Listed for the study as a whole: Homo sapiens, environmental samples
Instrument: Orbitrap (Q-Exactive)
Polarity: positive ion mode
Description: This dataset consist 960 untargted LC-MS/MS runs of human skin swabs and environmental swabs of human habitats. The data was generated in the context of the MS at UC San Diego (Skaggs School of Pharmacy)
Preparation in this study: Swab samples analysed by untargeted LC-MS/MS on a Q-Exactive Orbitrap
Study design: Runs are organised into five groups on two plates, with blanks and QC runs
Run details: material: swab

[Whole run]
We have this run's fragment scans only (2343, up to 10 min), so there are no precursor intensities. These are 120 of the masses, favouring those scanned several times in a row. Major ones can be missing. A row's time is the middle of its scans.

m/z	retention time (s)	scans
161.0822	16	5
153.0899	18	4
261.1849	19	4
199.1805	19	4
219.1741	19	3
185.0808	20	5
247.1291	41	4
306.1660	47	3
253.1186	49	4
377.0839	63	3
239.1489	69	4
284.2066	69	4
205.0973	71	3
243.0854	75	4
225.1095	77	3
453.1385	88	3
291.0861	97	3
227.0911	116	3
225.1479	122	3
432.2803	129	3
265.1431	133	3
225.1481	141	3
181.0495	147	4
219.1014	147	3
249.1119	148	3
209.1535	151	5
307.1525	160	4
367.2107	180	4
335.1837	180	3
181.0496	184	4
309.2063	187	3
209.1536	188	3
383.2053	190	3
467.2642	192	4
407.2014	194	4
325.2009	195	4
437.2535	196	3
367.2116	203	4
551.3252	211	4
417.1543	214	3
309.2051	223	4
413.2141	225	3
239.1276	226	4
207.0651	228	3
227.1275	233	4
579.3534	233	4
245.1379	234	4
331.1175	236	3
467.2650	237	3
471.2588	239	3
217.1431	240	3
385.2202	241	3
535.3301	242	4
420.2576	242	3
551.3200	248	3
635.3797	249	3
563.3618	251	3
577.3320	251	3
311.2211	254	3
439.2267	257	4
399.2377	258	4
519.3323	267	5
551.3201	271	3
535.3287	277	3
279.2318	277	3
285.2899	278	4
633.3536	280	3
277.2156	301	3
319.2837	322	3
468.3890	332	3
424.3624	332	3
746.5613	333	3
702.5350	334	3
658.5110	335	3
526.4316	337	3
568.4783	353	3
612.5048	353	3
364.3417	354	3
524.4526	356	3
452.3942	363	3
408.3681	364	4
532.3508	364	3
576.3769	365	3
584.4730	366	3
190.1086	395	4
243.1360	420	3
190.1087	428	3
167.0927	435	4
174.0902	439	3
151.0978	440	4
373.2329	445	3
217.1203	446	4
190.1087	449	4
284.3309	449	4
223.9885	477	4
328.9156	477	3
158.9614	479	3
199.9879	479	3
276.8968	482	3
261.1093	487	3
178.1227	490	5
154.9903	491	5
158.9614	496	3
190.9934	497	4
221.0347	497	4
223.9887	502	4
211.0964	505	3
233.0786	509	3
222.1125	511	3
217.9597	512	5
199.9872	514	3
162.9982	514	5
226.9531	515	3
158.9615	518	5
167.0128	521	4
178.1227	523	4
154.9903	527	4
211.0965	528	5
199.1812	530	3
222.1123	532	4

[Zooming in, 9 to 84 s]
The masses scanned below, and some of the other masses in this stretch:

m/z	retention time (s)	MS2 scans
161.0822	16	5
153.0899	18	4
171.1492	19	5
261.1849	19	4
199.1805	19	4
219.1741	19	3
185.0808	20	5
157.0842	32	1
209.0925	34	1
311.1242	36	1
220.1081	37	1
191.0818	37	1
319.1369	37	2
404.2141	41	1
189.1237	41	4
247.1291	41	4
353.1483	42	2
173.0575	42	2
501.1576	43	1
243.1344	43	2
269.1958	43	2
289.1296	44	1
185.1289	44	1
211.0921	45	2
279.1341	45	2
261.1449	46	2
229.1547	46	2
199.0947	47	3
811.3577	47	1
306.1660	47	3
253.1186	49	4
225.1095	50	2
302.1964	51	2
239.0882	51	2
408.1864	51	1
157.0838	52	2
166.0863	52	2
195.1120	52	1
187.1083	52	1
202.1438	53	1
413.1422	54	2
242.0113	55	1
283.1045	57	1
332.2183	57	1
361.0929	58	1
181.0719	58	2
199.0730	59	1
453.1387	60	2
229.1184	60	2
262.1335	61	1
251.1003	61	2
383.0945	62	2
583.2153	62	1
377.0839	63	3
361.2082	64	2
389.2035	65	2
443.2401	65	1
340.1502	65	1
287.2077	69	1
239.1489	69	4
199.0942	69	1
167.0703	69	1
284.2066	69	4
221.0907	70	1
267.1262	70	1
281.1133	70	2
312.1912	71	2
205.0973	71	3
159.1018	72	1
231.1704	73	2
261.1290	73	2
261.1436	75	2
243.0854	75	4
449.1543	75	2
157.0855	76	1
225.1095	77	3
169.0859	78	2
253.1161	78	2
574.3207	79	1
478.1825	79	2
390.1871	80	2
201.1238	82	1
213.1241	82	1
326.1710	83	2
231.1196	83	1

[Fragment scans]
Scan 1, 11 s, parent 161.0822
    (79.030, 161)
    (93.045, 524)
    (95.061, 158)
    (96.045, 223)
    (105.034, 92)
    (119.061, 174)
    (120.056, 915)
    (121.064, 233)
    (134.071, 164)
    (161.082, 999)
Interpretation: The ion is C8H9N4+.
Assigned peaks: m/z 79.030 C4H3N2+ (C4H6N2 lost) | m/z 93.045 C5H5N2+ (C3H4N2 lost) | m/z 95.061 C5H7N2+ (C3H2N2 lost) | m/z 119.061 C7H7N2+ (CH2N2 lost) | m/z 120.056 C6H6N3+ (C2H3N lost) | m/z 121.064 C6H7N3+• | m/z 134.071 C7H8N3+ (HCN lost) | m/z 161.082 C8H9N4+ (precursor)

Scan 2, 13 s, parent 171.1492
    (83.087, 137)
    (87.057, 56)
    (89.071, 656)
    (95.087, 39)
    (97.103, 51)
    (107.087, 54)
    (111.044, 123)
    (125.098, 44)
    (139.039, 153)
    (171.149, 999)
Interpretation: Likely formula C9H18N2O ([M+H]+, ion C9H19N2O+).
Assigned peaks: m/z 89.071 C3H9N2O+ (C6H10 lost) | m/z 171.149 C9H19N2O+ (precursor)
Candidates for C9H18N2O [M+H]+, with the chance of each: 3-Cyclohexyl-1,1-dimethylurea, CN(C)C(=O)NC1CCCCC1, p=25% | 1-Cyclohexyl-3-ethylurea, CCNC(=O)NC1CCCCC1, p=5% | something else, p=70%

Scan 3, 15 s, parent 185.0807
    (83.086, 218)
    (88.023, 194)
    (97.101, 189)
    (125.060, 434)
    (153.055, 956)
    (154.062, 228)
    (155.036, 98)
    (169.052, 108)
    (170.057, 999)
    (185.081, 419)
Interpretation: Likely formula C9H12O4 ([M+H]+, ion C9H13O4+). Likely class: Phenols.
Assigned peaks: m/z 83.086 C6H11+ (C3H2O4 lost) | m/z 97.101 C7H13+ (C2O4 lost) | m/z 125.060 C7H9O2+ (C2H4O2 lost) | m/z 153.055 C8H9O3+ (CH4O lost) | m/z 154.062 C8H10O3+• | m/z 170.057 C8H10O4+• | m/z 185.081 C9H13O4+ (precursor)

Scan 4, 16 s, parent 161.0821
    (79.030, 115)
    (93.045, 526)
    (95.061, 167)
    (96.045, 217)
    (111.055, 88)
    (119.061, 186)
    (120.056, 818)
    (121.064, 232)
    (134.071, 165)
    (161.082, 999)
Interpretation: The ion is C8H9N4+.
Assigned peaks: m/z 79.030 C4H3N2+ (C4H6N2 lost) | m/z 93.045 C5H5N2+ (C3H4N2 lost) | m/z 95.061 C5H7N2+ (C3H2N2 lost) | m/z 119.061 C7H7N2+ (CH2N2 lost) | m/z 120.056 C6H6N3+ (C2H3N lost) | m/z 121.064 C6H7N3+• | m/z 134.071 C7H8N3+ (HCN lost) | m/z 161.082 C8H9N4+ (precursor)

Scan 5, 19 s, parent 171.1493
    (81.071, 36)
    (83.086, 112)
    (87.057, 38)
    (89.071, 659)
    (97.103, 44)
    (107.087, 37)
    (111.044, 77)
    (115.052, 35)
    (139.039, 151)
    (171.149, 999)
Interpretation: Likely formula C9H18N2O ([M+H]+, ion C9H19N2O+).
Assigned peaks: m/z 83.086 C6H11+ (C3H8N2O lost) | m/z 89.071 C3H9N2O+ (C6H10 lost) | m/z 171.149 C9H19N2O+ (precursor)
Candidates for C9H18N2O [M+H]+, with the chance of each: 3-Cyclohexyl-1,1-dimethylurea, CN(C)C(=O)NC1CCCCC1, p=25% | 1-Cyclohexyl-3-ethylurea, CCNC(=O)NC1CCCCC1, p=5% | something else, p=70%

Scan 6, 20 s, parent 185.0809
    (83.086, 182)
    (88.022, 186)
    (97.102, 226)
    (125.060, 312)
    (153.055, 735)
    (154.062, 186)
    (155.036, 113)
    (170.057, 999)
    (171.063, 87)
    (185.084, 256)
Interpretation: Likely formula C9H12O4 ([M+H]+, ion C9H13O4+). Likely class: Phenols.
Assigned peaks: m/z 83.086 C6H11+ (C3H2O4 lost) | m/z 97.102 C7H13+ (C2O4 lost) | m/z 125.060 C7H9O2+ (C2H4O2 lost) | m/z 153.055 C8H9O3+ (CH4O lost) | m/z 154.062 C8H10O3+• | m/z 170.057 C8H10O4+•

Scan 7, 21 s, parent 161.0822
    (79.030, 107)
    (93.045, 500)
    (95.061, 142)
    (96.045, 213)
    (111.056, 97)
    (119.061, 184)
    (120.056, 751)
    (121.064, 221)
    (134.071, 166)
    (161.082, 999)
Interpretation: The ion is C8H9N4+.
Assigned peaks: m/z 79.030 C4H3N2+ (C4H6N2 lost) | m/z 93.045 C5H5N2+ (C3H4N2 lost) | m/z 95.061 C5H7N2+ (C3H2N2 lost) | m/z 119.061 C7H7N2+ (CH2N2 lost) | m/z 120.056 C6H6N3+ (C2H3N lost) | m/z 121.064 C6H7N3+• | m/z 134.071 C7H8N3+ (HCN lost) | m/z 161.082 C8H9N4+ (precursor)

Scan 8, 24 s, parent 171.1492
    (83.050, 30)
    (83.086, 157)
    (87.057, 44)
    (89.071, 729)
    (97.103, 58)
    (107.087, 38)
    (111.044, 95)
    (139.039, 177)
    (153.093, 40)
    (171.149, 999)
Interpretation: Likely formula C9H18N2O ([M+H]+, ion C9H19N2O+).
Assigned peaks: m/z 83.086 C6H11+ (C3H8N2O lost) | m/z 89.071 C3H9N2O+ (C6H10 lost) | m/z 171.149 C9H19N2O+ (precursor)
Candidates for C9H18N2O [M+H]+, with the chance of each: 3-Cyclohexyl-1,1-dimethylurea, CN(C)C(=O)NC1CCCCC1, p=25% | 1-Cyclohexyl-3-ethylurea, CCNC(=O)NC1CCCCC1, p=5% | something else, p=70%

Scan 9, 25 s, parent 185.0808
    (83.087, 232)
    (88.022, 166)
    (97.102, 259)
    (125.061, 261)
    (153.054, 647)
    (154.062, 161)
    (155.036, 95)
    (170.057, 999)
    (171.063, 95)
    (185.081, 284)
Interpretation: Likely formula C9H12O4 ([M+H]+, ion C9H13O4+). Likely class: Phenols.
Assigned peaks: m/z 97.102 C7H13+ (C2O4 lost) | m/z 153.054 C8H9O3+ (CH4O lost) | m/z 154.062 C8H10O3+• | m/z 170.057 C8H10O4+• | m/z 185.081 C9H13O4+ (precursor)

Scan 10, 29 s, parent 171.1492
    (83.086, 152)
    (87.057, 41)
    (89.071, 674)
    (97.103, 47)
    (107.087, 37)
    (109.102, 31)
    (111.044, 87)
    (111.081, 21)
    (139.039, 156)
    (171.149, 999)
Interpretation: Likely formula C9H18N2O ([M+H]+, ion C9H19N2O+).
Assigned peaks: m/z 83.086 C6H11+ (C3H8N2O lost) | m/z 89.071 C3H9N2O+ (C6H10 lost) | m/z 109.102 C8H13+ (CH6N2O lost) | m/z 171.149 C9H19N2O+ (precursor)
Candidates for C9H18N2O [M+H]+, with the chance of each: 3-Cyclohexyl-1,1-dimethylurea, CN(C)C(=O)NC1CCCCC1, p=13% | 1-Cyclohexyl-3-ethylurea, CCNC(=O)NC1CCCCC1, p=5% | something else, p=82%

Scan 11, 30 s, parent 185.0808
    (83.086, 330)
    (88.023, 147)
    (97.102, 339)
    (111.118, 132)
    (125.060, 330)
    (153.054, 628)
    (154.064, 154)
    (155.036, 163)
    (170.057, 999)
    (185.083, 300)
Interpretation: Likely formula C9H12O4 ([M+H]+, ion C9H13O4+). Likely class: Phenols.
Assigned peaks: m/z 83.086 C6H11+ (C3H2O4 lost) | m/z 97.102 C7H13+ (C2O4 lost) | m/z 125.060 C7H9O2+ (C2H4O2 lost) | m/z 153.054 C8H9O3+ (CH4O lost) | m/z 170.057 C8H10O4+•

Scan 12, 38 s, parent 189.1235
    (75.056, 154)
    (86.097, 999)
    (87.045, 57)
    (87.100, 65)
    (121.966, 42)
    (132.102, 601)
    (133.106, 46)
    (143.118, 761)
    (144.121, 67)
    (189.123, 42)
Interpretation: The ion is C8H17N2O3+. Likely class: Carboxylic acids and derivatives.
Assigned peaks: m/z 75.056 C2H7N2O+ (C6H10O2 lost) | m/z 86.097 C5H12N+ (C3H5NO3 lost) | m/z 87.045 C4H7O2+ (C4H10N2O lost) | m/z 132.102 C6H14NO2+ (C2H3NO lost) | m/z 143.118 C7H15N2O+ (CH2O2 lost) | m/z 189.123 C8H17N2O3+ (precursor)

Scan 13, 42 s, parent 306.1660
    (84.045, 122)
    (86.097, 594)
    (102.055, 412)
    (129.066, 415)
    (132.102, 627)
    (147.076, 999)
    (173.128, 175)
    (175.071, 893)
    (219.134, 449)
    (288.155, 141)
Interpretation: Likely formula C12H23N3O6 ([M+H]+, ion C12H24N3O6+).
Assigned peaks: m/z 84.045 C4H6NO+ | m/z 86.097 C5H12N+ | m/z 102.055 C4H8NO2+ | m/z 129.066 C5H9N2O2+ (C7H15NO4 lost) | m/z 132.102 C6H14NO2+ (C6H10N2O4 lost) | m/z 147.076 C5H11N2O3+ (C7H13NO3 lost) | m/z 173.128 C8H17N2O2+ (C4H7NO4 lost) | m/z 175.071 C6H11N2O4+ (C6H13NO2 lost) | m/z 219.134 C9H19N2O4+ (C3H5NO2 lost) | m/z 288.155 C12H22N3O5+ (H2O lost)
Candidates for C12H23N3O6 [M+H]+, with the chance of each: Ser-Ser-Leu, CC(C)CC(NC(=O)C(CO)NC(=O)C(N)CO)C(=O)O, p=49% | Ser-Ser-Ile, CCC(C)C(NC(=O)C(CO)NC(=O)C(N)CO)C(=O)O, p=10% | something else, p=41%

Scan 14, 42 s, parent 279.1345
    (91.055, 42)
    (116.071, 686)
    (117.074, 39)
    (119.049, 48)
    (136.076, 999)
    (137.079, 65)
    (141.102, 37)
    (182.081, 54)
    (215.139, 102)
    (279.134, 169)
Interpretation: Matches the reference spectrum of tyrosyl-proline. Formula C14H18N2O4, ion [M+H]+, structure NC(Cc1ccc(O)cc1)C(=O)N1CCCC1C(=O)O.
Assigned peaks: m/z 91.055 C7H7+ benzyl/tropylium | m/z 116.071 C5H10NO2+ (piece *N1CCCC1C(=O)O) | m/z 119.049 C8H7O+ (C6H12N2O3 lost) | m/z 136.076 C8H10NO+ tyrosine immonium | m/z 279.134 C14H19N2O4+ (precursor)

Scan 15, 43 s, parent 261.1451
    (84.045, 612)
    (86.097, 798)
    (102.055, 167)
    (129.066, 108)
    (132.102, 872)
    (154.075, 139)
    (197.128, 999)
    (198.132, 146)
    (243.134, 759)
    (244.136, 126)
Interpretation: Likely formula C11H20N2O5 ([M+H]+, ion C11H21N2O5+). Likely class: Carboxylic acids and derivatives.
Assigned peaks: m/z 84.045 C4H6NO+ (C7H15NO4 lost) | m/z 86.097 C5H12N+ (C6H9NO5 lost) | m/z 102.055 C4H8NO2+ (C7H13NO3 lost) | m/z 129.066 C5H9N2O2+ (C6H12O3 lost) | m/z 132.102 C6H14NO2+ (C5H7NO3 lost) | m/z 197.128 C10H17N2O2+ (CH2O2 + H2O lost) | m/z 243.134 C11H19N2O4+ (H2O lost)
Candidates for C11H20N2O5 [M+H]+, with the chance of each: glutamylisoleucine, CCC(C)C(NC(=O)C(N)CCC(=O)O)C(=O)O, p=43% | Glu-Leu, CC(C)CC(NC(=O)C(N)CCC(=O)O)C(=O)O, p=3% | gamma-Glu-Ile, CCC(C)C(NC(=O)CCC(N)C(=O)O)C(=O)O, p=3% | something else, p=51%

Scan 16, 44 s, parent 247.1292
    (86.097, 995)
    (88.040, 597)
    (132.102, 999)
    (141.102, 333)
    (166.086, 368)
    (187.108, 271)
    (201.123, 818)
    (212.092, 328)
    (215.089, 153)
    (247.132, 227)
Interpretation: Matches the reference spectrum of aspartylleucine. Formula C10H18N2O5, ion [M+H]+, structure CC(C)CC(NC(=O)C(N)CC(=O)O)C(=O)O. Stereochemistry is not determined. Compound class: Organic acids and derivatives / Carboxylic acids and derivatives.
Assigned peaks: m/z 86.097 C5H12N+ (C5H7NO5 lost) | m/z 88.040 C3H6NO2+ (C7H13NO3 lost) | m/z 132.102 C6H14NO2+ (C4H5NO3 lost) | m/z 141.102 C7H13N2O+ (C3H6O4 lost) | m/z 166.086 C9H12NO2+ | m/z 187.108 C8H15N2O3+ (C2H4O2 lost) | m/z 201.123 C9H17N2O3+ (CH2O2 lost) | m/z 212.092 C10H14NO4+ (H2O + NH3 lost)

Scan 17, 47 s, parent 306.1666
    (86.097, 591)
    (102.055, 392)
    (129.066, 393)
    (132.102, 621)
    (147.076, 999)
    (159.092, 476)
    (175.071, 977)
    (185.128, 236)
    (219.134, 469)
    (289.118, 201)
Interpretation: Likely formula C12H23N3O6 ([M+H]+, ion C12H24N3O6+). Likely class: Polypeptides.
Assigned peaks: m/z 86.097 C5H12N+ | m/z 102.055 C4H8NO2+ | m/z 129.066 C5H9N2O2+ (C7H15NO4 lost) | m/z 132.102 C6H14NO2+ (C6H10N2O4 lost) | m/z 147.076 C5H11N2O3+ (C7H13NO3 lost) | m/z 159.092 C10H11N2+ | m/z 175.071 C6H11N2O4+ (C6H13NO2 lost) | m/z 185.128 C9H17N2O2+ (C3H7NO4 lost) | m/z 219.134 C9H19N2O4+ (C3H5NO2 lost)
Candidates for C12H23N3O6 [M+H]+, with the chance of each: Ser-Ser-Leu, CC(C)CC(NC(=O)C(CO)NC(=O)C(N)CO)C(=O)O, p=14% | Ser-Ser-Ile, CCC(C)C(NC(=O)C(CO)NC(=O)C(N)CO)C(=O)O, p=7% | something else, p=79%

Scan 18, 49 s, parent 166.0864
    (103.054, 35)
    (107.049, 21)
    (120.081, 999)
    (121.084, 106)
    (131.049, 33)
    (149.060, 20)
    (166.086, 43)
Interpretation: The ion is C9H12NO2+. Likely class: Carboxylic acids and derivatives.
Assigned peaks: m/z 120.081 C8H10N+ (CH2O2 lost) | m/z 166.086 C9H12NO2+ (precursor)

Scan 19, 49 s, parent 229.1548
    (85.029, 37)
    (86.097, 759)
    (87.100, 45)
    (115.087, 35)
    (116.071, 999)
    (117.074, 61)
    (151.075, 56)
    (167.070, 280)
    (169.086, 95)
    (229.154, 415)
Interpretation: Likely formula C11H20N2O3 ([M+H]+, ion C11H21N2O3+). Likely class: Carboxylic acids and derivatives.
Assigned peaks: m/z 86.097 C5H12N+ (C6H9NO3 lost) | m/z 116.071 C5H10NO2+ (C6H11NO lost) | m/z 151.075 C9H11O2+ | m/z 169.086 C9H13O3+ (C2H8N2 lost) | m/z 229.154 C11H21N2O3+ (precursor)
Candidates for C11H20N2O3 [M+H]+, with the chance of each: Leucylproline, CC(C)CC(N)C(=O)N1CCCC1C(=O)O, p=9% | H-Ile-Pro-OH, CCC(C)C(N)C(=O)N1CCCC1C(=O)O, p=3% | something else, p=88%

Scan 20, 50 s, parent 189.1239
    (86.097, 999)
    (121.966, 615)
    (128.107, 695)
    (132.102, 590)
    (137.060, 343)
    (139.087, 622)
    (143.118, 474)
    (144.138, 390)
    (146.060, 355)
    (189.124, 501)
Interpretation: Likely formula C8H16N2O3 ([M+H]+, ion C8H17N2O3+). Likely class: Carboxylic acids and derivatives.
Assigned peaks: m/z 86.097 C5H12N+ (C3H5NO3 lost) | m/z 128.107 C7H14NO+ (CH3NO2 lost) | m/z 132.102 C6H14NO2+ (C2H3NO lost) | m/z 139.087 C7H11N2O+ | m/z 143.118 C7H15N2O+ (CH2O2 lost) | m/z 189.124 C8H17N2O3+ (precursor)

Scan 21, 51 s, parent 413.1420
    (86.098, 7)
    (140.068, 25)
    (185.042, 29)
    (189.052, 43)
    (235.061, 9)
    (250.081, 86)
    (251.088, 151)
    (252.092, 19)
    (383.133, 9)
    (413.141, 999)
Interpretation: Likely formula C17H26O10 ([M+Na]+, ion C17H26NaO10+).
Assigned peaks: m/z 185.042 C6H10NaO5+ | m/z 189.052 C9H10NaO3+ | m/z 250.081 C11H15NaO5+• | m/z 251.088 C11H16NaO5+ (C6H10O5 lost) | m/z 383.133 C16H24NaO9+ (CH2O lost) | m/z 413.141 C17H26NaO10+ (precursor)
Candidates for C17H26O10 [M+Na]+, with the chance of each: COc1cc(CC(O)CO)cc(OC)c1OC1OC(CO)C(O)C(O)C1O, p=48% | something else, p=52%

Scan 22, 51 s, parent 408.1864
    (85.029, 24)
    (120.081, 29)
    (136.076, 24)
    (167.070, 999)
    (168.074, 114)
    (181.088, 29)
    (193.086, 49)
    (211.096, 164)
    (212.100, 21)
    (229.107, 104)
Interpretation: Comes out with scan 21, and together they fit one molecule, C17H26O10, as [M+Na]+ there and [M+NH4]+ here. [M+NH4]+ of C17H26O10; a weak lead is COc1cc(CC(O)CO)cc(OC)c1OC1OC(CO)C(O)C(O)C1O or something close to it.
Assigned peaks: m/z 167.070 C9H11O3+ | m/z 193.086 C11H13O3+ | m/z 211.096 C11H15O4+ (C6H15NO6 lost) | m/z 229.107 C11H17O5+ (C6H13NO5 lost)

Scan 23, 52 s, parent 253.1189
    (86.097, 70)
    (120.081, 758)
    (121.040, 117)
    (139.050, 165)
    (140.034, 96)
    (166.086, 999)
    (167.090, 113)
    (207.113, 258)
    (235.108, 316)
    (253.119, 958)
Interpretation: Likely formula C12H16N2O4 ([M+H]+, ion C12H17N2O4+).
Assigned peaks: m/z 86.097 C5H12N+ (C7H5NO4 lost) | m/z 120.081 C8H10N+ (C4H7NO4 lost) | m/z 121.040 C6H5N2O+ (C6H12O3 lost) | m/z 139.050 C6H7N2O2+ (C6H10O2 lost) | m/z 140.034 C6H6NO3+ (C6H11NO lost) | m/z 166.086 C9H12NO2+ (C3H5NO2 lost) | m/z 207.113 C11H15N2O2+ (CH2O2 lost) | m/z 235.108 C12H15N2O3+ (H2O lost) | m/z 253.119 C12H17N2O4+ (precursor)

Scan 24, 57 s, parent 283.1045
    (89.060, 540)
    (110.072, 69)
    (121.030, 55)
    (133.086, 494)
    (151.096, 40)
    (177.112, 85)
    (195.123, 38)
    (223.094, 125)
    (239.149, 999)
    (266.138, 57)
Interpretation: Tentative composition C14H16N2NaO3+.

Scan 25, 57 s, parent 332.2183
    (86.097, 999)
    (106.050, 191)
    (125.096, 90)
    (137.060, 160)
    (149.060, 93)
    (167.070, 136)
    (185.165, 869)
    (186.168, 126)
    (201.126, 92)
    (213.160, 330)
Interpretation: Likely formula C15H29N3O5 ([M+H]+, ion C15H30N3O5+).
Assigned peaks: m/z 86.097 C5H12N+ | m/z 106.050 C3H8NO3+ | m/z 125.096 C8H13O+ | m/z 137.060 C8H9O2+ | m/z 149.060 C9H9O2+ | m/z 167.070 C9H11O3+ | m/z 185.165 C10H21N2O+ (C5H9NO4 lost) | m/z 213.160 C11H21N2O2+ (C4H9NO3 lost)
Candidates for C15H29N3O5 [M+H]+, with the chance of each: Ile-Val-Thr, CCC(C)C(N)C(=O)NC(C(=O)NC(C(=O)O)C(C)O)C(C)C, p=14% | Leu-Val-Thr, CC(C)CC(N)C(=O)NC(C(=O)NC(C(=O)O)C(C)O)C(C)C, p=6% | Ile-Ser-Ile, CCC(C)C(N)C(=O)NC(CO)C(=O)NC(C(=O)O)C(C)CC, p=6% | something else, p=74%

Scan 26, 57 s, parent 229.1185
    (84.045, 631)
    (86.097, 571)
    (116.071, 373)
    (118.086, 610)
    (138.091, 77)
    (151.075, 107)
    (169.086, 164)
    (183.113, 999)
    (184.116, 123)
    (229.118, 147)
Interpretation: Level 3: C10H16N2O4 | [M+H]+ | Pyroglutamylvaline or isomer | CC(C)C(NC(=O)C1CCC(=O)N1)C(=O)O. (Organic acids and derivatives > Carboxylic acids and derivatives).
Assigned peaks: m/z 84.045 C4H6NO+ (C6H11NO3 lost) | m/z 86.097 C5H12N+ (C5H5NO4 lost) | m/z 116.071 C5H10NO2+ (C5H7NO2 lost) | m/z 118.086 C5H12NO2+ (C5H5NO2 lost) | m/z 138.091 C8H12NO+ (C2H5NO3 lost) | m/z 183.113 C9H15N2O2+ (CH2O2 lost) | m/z 229.118 C10H17N2O4+ (precursor)

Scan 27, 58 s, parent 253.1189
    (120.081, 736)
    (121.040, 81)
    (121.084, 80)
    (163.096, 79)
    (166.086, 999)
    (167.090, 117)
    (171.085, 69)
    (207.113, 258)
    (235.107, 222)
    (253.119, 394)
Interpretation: Likely formula C12H16N2O4 ([M+H]+, ion C12H17N2O4+).
Assigned peaks: m/z 120.081 C8H10N+ (C4H7NO4 lost) | m/z 121.040 C6H5N2O+ (C6H12O3 lost) | m/z 166.086 C9H12NO2+ (C3H5NO2 lost) | m/z 207.113 C11H15N2O2+ (CH2O2 lost) | m/z 235.107 C12H15N2O3+ (H2O lost) | m/z 253.119 C12H17N2O4+ (precursor)

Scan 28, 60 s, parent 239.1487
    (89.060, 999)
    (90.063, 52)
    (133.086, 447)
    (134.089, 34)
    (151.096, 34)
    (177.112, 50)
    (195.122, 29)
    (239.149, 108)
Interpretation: The ion is C10H23O6+. Possibly formed in the source.
Assigned peaks: m/z 89.060 C4H9O2+ (C6H14O4 lost) | m/z 133.086 C6H13O3+ (C4H10O3 lost) | m/z 177.112 C8H17O4+ (C2H6O2 lost) | m/z 239.149 C10H23O6+ (precursor)

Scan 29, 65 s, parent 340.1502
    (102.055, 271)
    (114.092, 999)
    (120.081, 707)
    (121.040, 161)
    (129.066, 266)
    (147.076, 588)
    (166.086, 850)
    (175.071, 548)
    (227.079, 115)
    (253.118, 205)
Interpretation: [M+H]+ of C15H21N3O6; a weak lead is Ser-Ser-Phe, NC(CO)C(=O)NC(CO)C(=O)NC(Cc1ccccc1)C(=O)O or something close to it.
Assigned peaks: m/z 102.055 C4H8NO2+ | m/z 114.092 C6H12NO+ | m/z 120.081 C8H10N+ | m/z 121.040 C6H5N2O+ | m/z 129.066 C5H9N2O2+ | m/z 147.076 C5H11N2O3+ (C10H11NO3 lost) | m/z 166.086 C9H12NO2+ (C6H10N2O4 lost) | m/z 175.071 C6H11N2O4+ (C9H11NO2 lost) | m/z 227.079 C10H13NO5+• | m/z 253.118 C12H17N2O4+ (C3H5NO2 lost)
Candidates for C15H21N3O6 [M+H]+, with the chance of each: Ser-Ser-Phe, NC(CO)C(=O)NC(CO)C(=O)NC(Cc1ccccc1)C(=O)O, p=32% | something else, p=68%

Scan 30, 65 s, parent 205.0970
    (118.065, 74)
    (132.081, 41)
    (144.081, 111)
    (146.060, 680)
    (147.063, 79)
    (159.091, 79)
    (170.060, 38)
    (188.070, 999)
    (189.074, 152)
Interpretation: [M+H]+ of Tryptophan (C11H12N2O2); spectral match. NC(Cc1c[nH]c2ccccc12)C(=O)O The isomer O=C(O)CNCc1c[nH]c2ccccc12 fits about as well.
Assigned peaks: m/z 118.065 C8H8N+ (C3H5NO2 lost) | m/z 132.081 C9H10N+ (C2H3NO2 lost) | m/z 144.081 C10H10N+ (CH3NO2 lost) | m/z 146.060 C9H8NO+ (C2H5NO lost) | m/z 159.091 C10H11N2+ (CH2O2 lost) | m/z 170.060 C11H8NO+ (H2O + NH3 lost) | m/z 188.070 C11H10NO2+ (NH3 lost)

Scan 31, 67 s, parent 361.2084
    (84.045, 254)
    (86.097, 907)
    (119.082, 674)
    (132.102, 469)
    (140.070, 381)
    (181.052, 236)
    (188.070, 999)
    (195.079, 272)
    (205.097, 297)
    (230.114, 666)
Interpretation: Likely formula C15H28N4O6 ([M+H]+, ion C15H29N4O6+).
Assigned peaks: m/z 84.045 C4H6NO+ | m/z 86.097 C5H12N+ | m/z 119.082 C4H11N2O2+ | m/z 132.102 C6H14NO2+ | m/z 140.070 C7H10NO2+ | m/z 181.052 C12H7NO+• | m/z 188.070 C11H10NO2+ | m/z 195.079 C12H9N3+• | m/z 230.114 C9H16N3O4+ (C6H13NO2 lost)

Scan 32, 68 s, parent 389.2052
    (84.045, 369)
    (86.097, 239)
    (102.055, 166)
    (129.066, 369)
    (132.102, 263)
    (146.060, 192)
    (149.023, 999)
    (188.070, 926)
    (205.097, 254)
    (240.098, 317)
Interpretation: Likely formula C16H28N4O7 ([M+H]+, ion C16H29N4O7+).
Assigned peaks: m/z 84.045 C4H6NO+ | m/z 86.097 C5H12N+ | m/z 102.055 C4H8NO2+ | m/z 129.066 C5H9N2O2+ | m/z 132.102 C6H14NO2+ | m/z 146.060 C9H8NO+ | m/z 149.023 C8H5O3+ | m/z 188.070 C11H10NO2+ | m/z 205.097 C11H13N2O2+ | m/z 240.098 C10H14N3O4+ (C6H15NO3 lost)
Candidates for C16H28N4O7 [M+H]+, with the chance of each: Glu-Gln-Leu, CC(C)CC(NC(=O)C(CCC(N)=O)NC(=O)C(N)CCC(=O)O)C(=O)O, p=17% | Gln-Glu-Leu, CC(C)CC(NC(=O)C(CCC(=O)O)NC(=O)C(N)CCC(N)=O)C(=O)O, p=6% | Glu-Gln-Ile, CCC(C)C(NC(=O)C(CCC(N)=O)NC(=O)C(N)CCC(=O)O)C(=O)O, p=4% | something else, p=73%

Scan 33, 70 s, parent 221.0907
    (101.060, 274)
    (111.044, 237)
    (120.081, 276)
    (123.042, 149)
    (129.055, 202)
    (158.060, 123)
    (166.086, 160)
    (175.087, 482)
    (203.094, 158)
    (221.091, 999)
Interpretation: Tentative composition C11H13N2O3+. The call may need more than this one scan.
Assigned peaks: m/z 101.060 C5H9O2+ (C6H4N2O lost) | m/z 111.044 C6H7O2+ (C5H6N2O lost) | m/z 120.081 C8H10N+ (C3H3NO3 lost) | m/z 129.055 C6H9O3+ (C5H4N2 lost) | m/z 158.060 C10H8NO+ (CH5NO2 lost) | m/z 166.086 C9H12NO2+ (C2HNO lost) | m/z 175.087 C10H11N2O+ (CH2O2 lost) | m/z 221.091 C11H13N2O3+ (precursor)
Candidates for C11H12N2O3 [M+H]+, with the chance of each: Oxindolylalanine, NC(CC1C(=O)Nc2ccccc21)C(=O)O, p=38% | O=C(O)C1CC2c3ccccc3NOC2N1, p=3% | something else, p=59%

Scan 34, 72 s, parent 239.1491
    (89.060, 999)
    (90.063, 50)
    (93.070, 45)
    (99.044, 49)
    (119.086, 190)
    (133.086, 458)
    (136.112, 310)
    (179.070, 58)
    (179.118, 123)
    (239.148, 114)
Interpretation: The ion is C10H23O6+. Possibly formed in the source.
Assigned peaks: m/z 89.060 C4H9O2+ (C6H14O4 lost) | m/z 93.070 C7H9+ | m/z 99.044 C5H7O2+ | m/z 119.086 C9H11+ | m/z 133.086 C6H13O3+ (C4H10O3 lost) | m/z 239.148 C10H23O6+ (precursor)

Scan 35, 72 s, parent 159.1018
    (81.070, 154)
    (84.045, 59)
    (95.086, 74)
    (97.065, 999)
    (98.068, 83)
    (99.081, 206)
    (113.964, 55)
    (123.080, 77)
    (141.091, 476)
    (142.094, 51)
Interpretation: Likely formula C8H14O3 ([M+H]+, ion C8H15O3+).
Assigned peaks: m/z 81.070 C6H9+ (C2H6O3 lost) | m/z 95.086 C7H11+ (CH2O2 + H2O lost) | m/z 97.065 C6H9O+ (C2H6O2 lost) | m/z 99.081 C6H11O+ (C2H4O2 lost) | m/z 141.091 C8H13O2+ (H2O lost)

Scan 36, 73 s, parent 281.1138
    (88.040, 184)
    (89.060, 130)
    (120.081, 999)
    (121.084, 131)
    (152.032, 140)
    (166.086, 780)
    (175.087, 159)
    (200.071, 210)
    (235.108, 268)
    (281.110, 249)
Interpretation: C13H16N2O5, [M+H]+: Asp-Phe or an isomer (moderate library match). NC(CC(=O)O)C(=O)NC(Cc1ccccc1)C(=O)O. Belongs to Organic acids and derivatives > Carboxylic acids and derivatives.
Assigned peaks: m/z 88.040 C3H6NO2+ (C10H11NO3 lost) | m/z 120.081 C8H10N+ (C5H7NO5 lost) | m/z 166.086 C9H12NO2+ (C4H5NO3 lost) | m/z 175.087 C10H11N2O+ (C3H6O4 lost) | m/z 200.071 C12H10NO2+ | m/z 235.108 C12H15N2O3+ (CH2O2 lost) | m/z 281.110 C13H17N2O5+ (precursor)

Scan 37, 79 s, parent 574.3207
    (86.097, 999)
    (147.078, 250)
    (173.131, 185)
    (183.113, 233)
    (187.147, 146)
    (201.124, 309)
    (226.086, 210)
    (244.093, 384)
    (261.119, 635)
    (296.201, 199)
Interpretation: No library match. No formula scored well. Low-mass fragments fit 86.097 C5H12N+.

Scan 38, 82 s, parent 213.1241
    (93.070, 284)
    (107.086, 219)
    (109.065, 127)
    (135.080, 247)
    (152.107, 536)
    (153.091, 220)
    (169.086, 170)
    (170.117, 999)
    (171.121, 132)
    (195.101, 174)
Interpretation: Likely formula C10H16N2O3 ([M+H]+, ion C10H17N2O3+).
Assigned peaks: m/z 93.070 C7H9+ (C3H8N2O3 lost) | m/z 107.086 C8H11+ (C2H6N2O3 lost) | m/z 109.065 C7H9O+ (C3H8N2O2 lost) | m/z 135.080 C9H11O+ (CH6N2O2 lost) | m/z 152.107 C9H14NO+ (CH3NO2 lost) | m/z 153.091 C9H13O2+ (CH4N2O lost) | m/z 169.086 C9H13O3+ (CH4N2 lost) | m/z 170.117 C9H16NO2+ (HNCO lost)

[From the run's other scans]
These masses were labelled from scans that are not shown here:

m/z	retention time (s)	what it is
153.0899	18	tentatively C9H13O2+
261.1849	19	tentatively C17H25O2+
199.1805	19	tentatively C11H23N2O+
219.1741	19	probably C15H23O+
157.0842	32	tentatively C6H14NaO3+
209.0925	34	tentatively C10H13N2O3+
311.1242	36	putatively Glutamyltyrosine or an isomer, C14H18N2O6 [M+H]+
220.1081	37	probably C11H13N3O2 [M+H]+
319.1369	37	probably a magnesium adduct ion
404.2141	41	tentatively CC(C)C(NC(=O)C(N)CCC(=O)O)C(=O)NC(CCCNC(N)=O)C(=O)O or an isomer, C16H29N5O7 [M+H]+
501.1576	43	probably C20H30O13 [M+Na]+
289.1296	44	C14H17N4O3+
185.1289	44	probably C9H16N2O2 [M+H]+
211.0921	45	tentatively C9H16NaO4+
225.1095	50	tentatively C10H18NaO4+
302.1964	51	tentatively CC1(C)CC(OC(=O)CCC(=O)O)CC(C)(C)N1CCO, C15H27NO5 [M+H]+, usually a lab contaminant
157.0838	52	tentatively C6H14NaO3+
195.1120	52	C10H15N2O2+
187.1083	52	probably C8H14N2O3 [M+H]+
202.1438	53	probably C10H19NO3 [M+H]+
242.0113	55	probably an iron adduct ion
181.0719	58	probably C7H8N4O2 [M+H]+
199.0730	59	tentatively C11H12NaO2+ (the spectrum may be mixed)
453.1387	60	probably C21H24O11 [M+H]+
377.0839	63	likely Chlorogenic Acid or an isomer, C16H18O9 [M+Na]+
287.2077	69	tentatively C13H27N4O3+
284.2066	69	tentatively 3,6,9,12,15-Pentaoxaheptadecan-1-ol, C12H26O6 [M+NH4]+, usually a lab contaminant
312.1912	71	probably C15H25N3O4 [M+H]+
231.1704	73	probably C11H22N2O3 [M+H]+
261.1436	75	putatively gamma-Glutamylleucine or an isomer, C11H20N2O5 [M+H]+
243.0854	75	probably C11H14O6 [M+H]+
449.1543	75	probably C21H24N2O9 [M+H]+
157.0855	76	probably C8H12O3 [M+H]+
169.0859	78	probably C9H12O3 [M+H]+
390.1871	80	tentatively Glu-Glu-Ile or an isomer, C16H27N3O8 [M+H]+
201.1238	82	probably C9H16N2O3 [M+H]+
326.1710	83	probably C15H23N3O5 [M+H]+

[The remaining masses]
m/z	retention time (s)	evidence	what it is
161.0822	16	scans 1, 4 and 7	C8H9N4+
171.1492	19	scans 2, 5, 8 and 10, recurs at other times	probably C9H18N2O [M+H]+ (perhaps background, or a peak's tail)
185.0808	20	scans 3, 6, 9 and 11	probably C9H12O4 [M+H]+
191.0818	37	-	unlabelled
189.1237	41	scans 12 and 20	probably C8H16N2O3 [M+H]+
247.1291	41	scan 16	putatively aspartylleucine or an isomer, C10H18N2O5 [M+H]+
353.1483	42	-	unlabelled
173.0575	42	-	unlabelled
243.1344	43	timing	probably [M+H-H2O]+ of the molecule that gives 261.1449 (C11H20N2O5)
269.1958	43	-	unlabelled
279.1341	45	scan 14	putatively tyrosyl-proline, C14H18N2O4 [M+H]+
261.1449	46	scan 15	probably C11H20N2O5 [M+H]+
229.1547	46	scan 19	probably C11H20N2O3 [M+H]+
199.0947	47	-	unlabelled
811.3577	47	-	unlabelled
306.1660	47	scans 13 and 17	probably C12H23N3O6 [M+H]+
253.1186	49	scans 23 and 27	probably C12H16N2O4 [M+H]+
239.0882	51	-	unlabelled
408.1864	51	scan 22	tentatively COc1cc(CC(O)CO)cc(OC)c1OC1OC(CO)C(O)C(O)C1O or an isomer, C17H26O10 [M+NH4]+
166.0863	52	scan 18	C9H12NO2+
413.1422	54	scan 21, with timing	probably [M+Na]+ of the molecule that gives 408.1864 (tentatively COc1cc(CC(O)CO)cc(OC)c1OC1OC(CO)C(O)C(O)C1O or an isomer)
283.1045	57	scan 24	tentatively C14H16N2NaO3+
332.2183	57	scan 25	probably C15H29N3O5 [M+H]+
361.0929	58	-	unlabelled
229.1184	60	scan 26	tentatively Pyroglutamylvaline or an isomer, C10H16N2O4 [M+H]+
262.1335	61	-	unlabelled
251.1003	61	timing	probably [M+Na]+ of the molecule that gives 229.1184 (tentatively Pyroglutamylvaline or an isomer)
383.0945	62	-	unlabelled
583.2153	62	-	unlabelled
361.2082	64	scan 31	probably C15H28N4O6 [M+H]+
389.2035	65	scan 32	probably C16H28N4O7 [M+H]+
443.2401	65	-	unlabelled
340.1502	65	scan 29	tentatively Ser-Ser-Phe or an isomer, C15H21N3O6 [M+H]+
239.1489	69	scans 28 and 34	C10H23O6+
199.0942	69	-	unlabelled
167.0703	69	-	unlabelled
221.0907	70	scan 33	tentatively C11H13N2O3+
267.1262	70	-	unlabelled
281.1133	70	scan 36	tentatively Asp-Phe or an isomer, C13H16N2O5 [M+H]+
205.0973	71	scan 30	putatively Tryptophan or an isomer, C11H12N2O2 [M+H]+
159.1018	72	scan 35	probably C8H14O3 [M+H]+
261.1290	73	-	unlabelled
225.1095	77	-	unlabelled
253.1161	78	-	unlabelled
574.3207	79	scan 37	unlabelled
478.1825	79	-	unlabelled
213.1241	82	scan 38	probably C10H16N2O3 [M+H]+
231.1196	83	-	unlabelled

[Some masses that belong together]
- At 46 s, 2 masses probably come from one molecule, C11H20N2O5: 261.1449 [M+H]+ and 243.1344 [M+H-H2O]+.
- At 51 s, 2 masses probably come from one molecule, tentatively COc1cc(CC(O)CO)cc(OC)c1OC1OC(CO)C(O)C(O)C1O or an isomer (C17H26O10): 408.1864 [M+NH4]+ and 413.1422 [M+Na]+.
- At 60 s, 2 masses probably come from one molecule, tentatively Pyroglutamylvaline or an isomer (C10H16N2O4): 229.1184 [M+H]+ and 251.1003 [M+Na]+.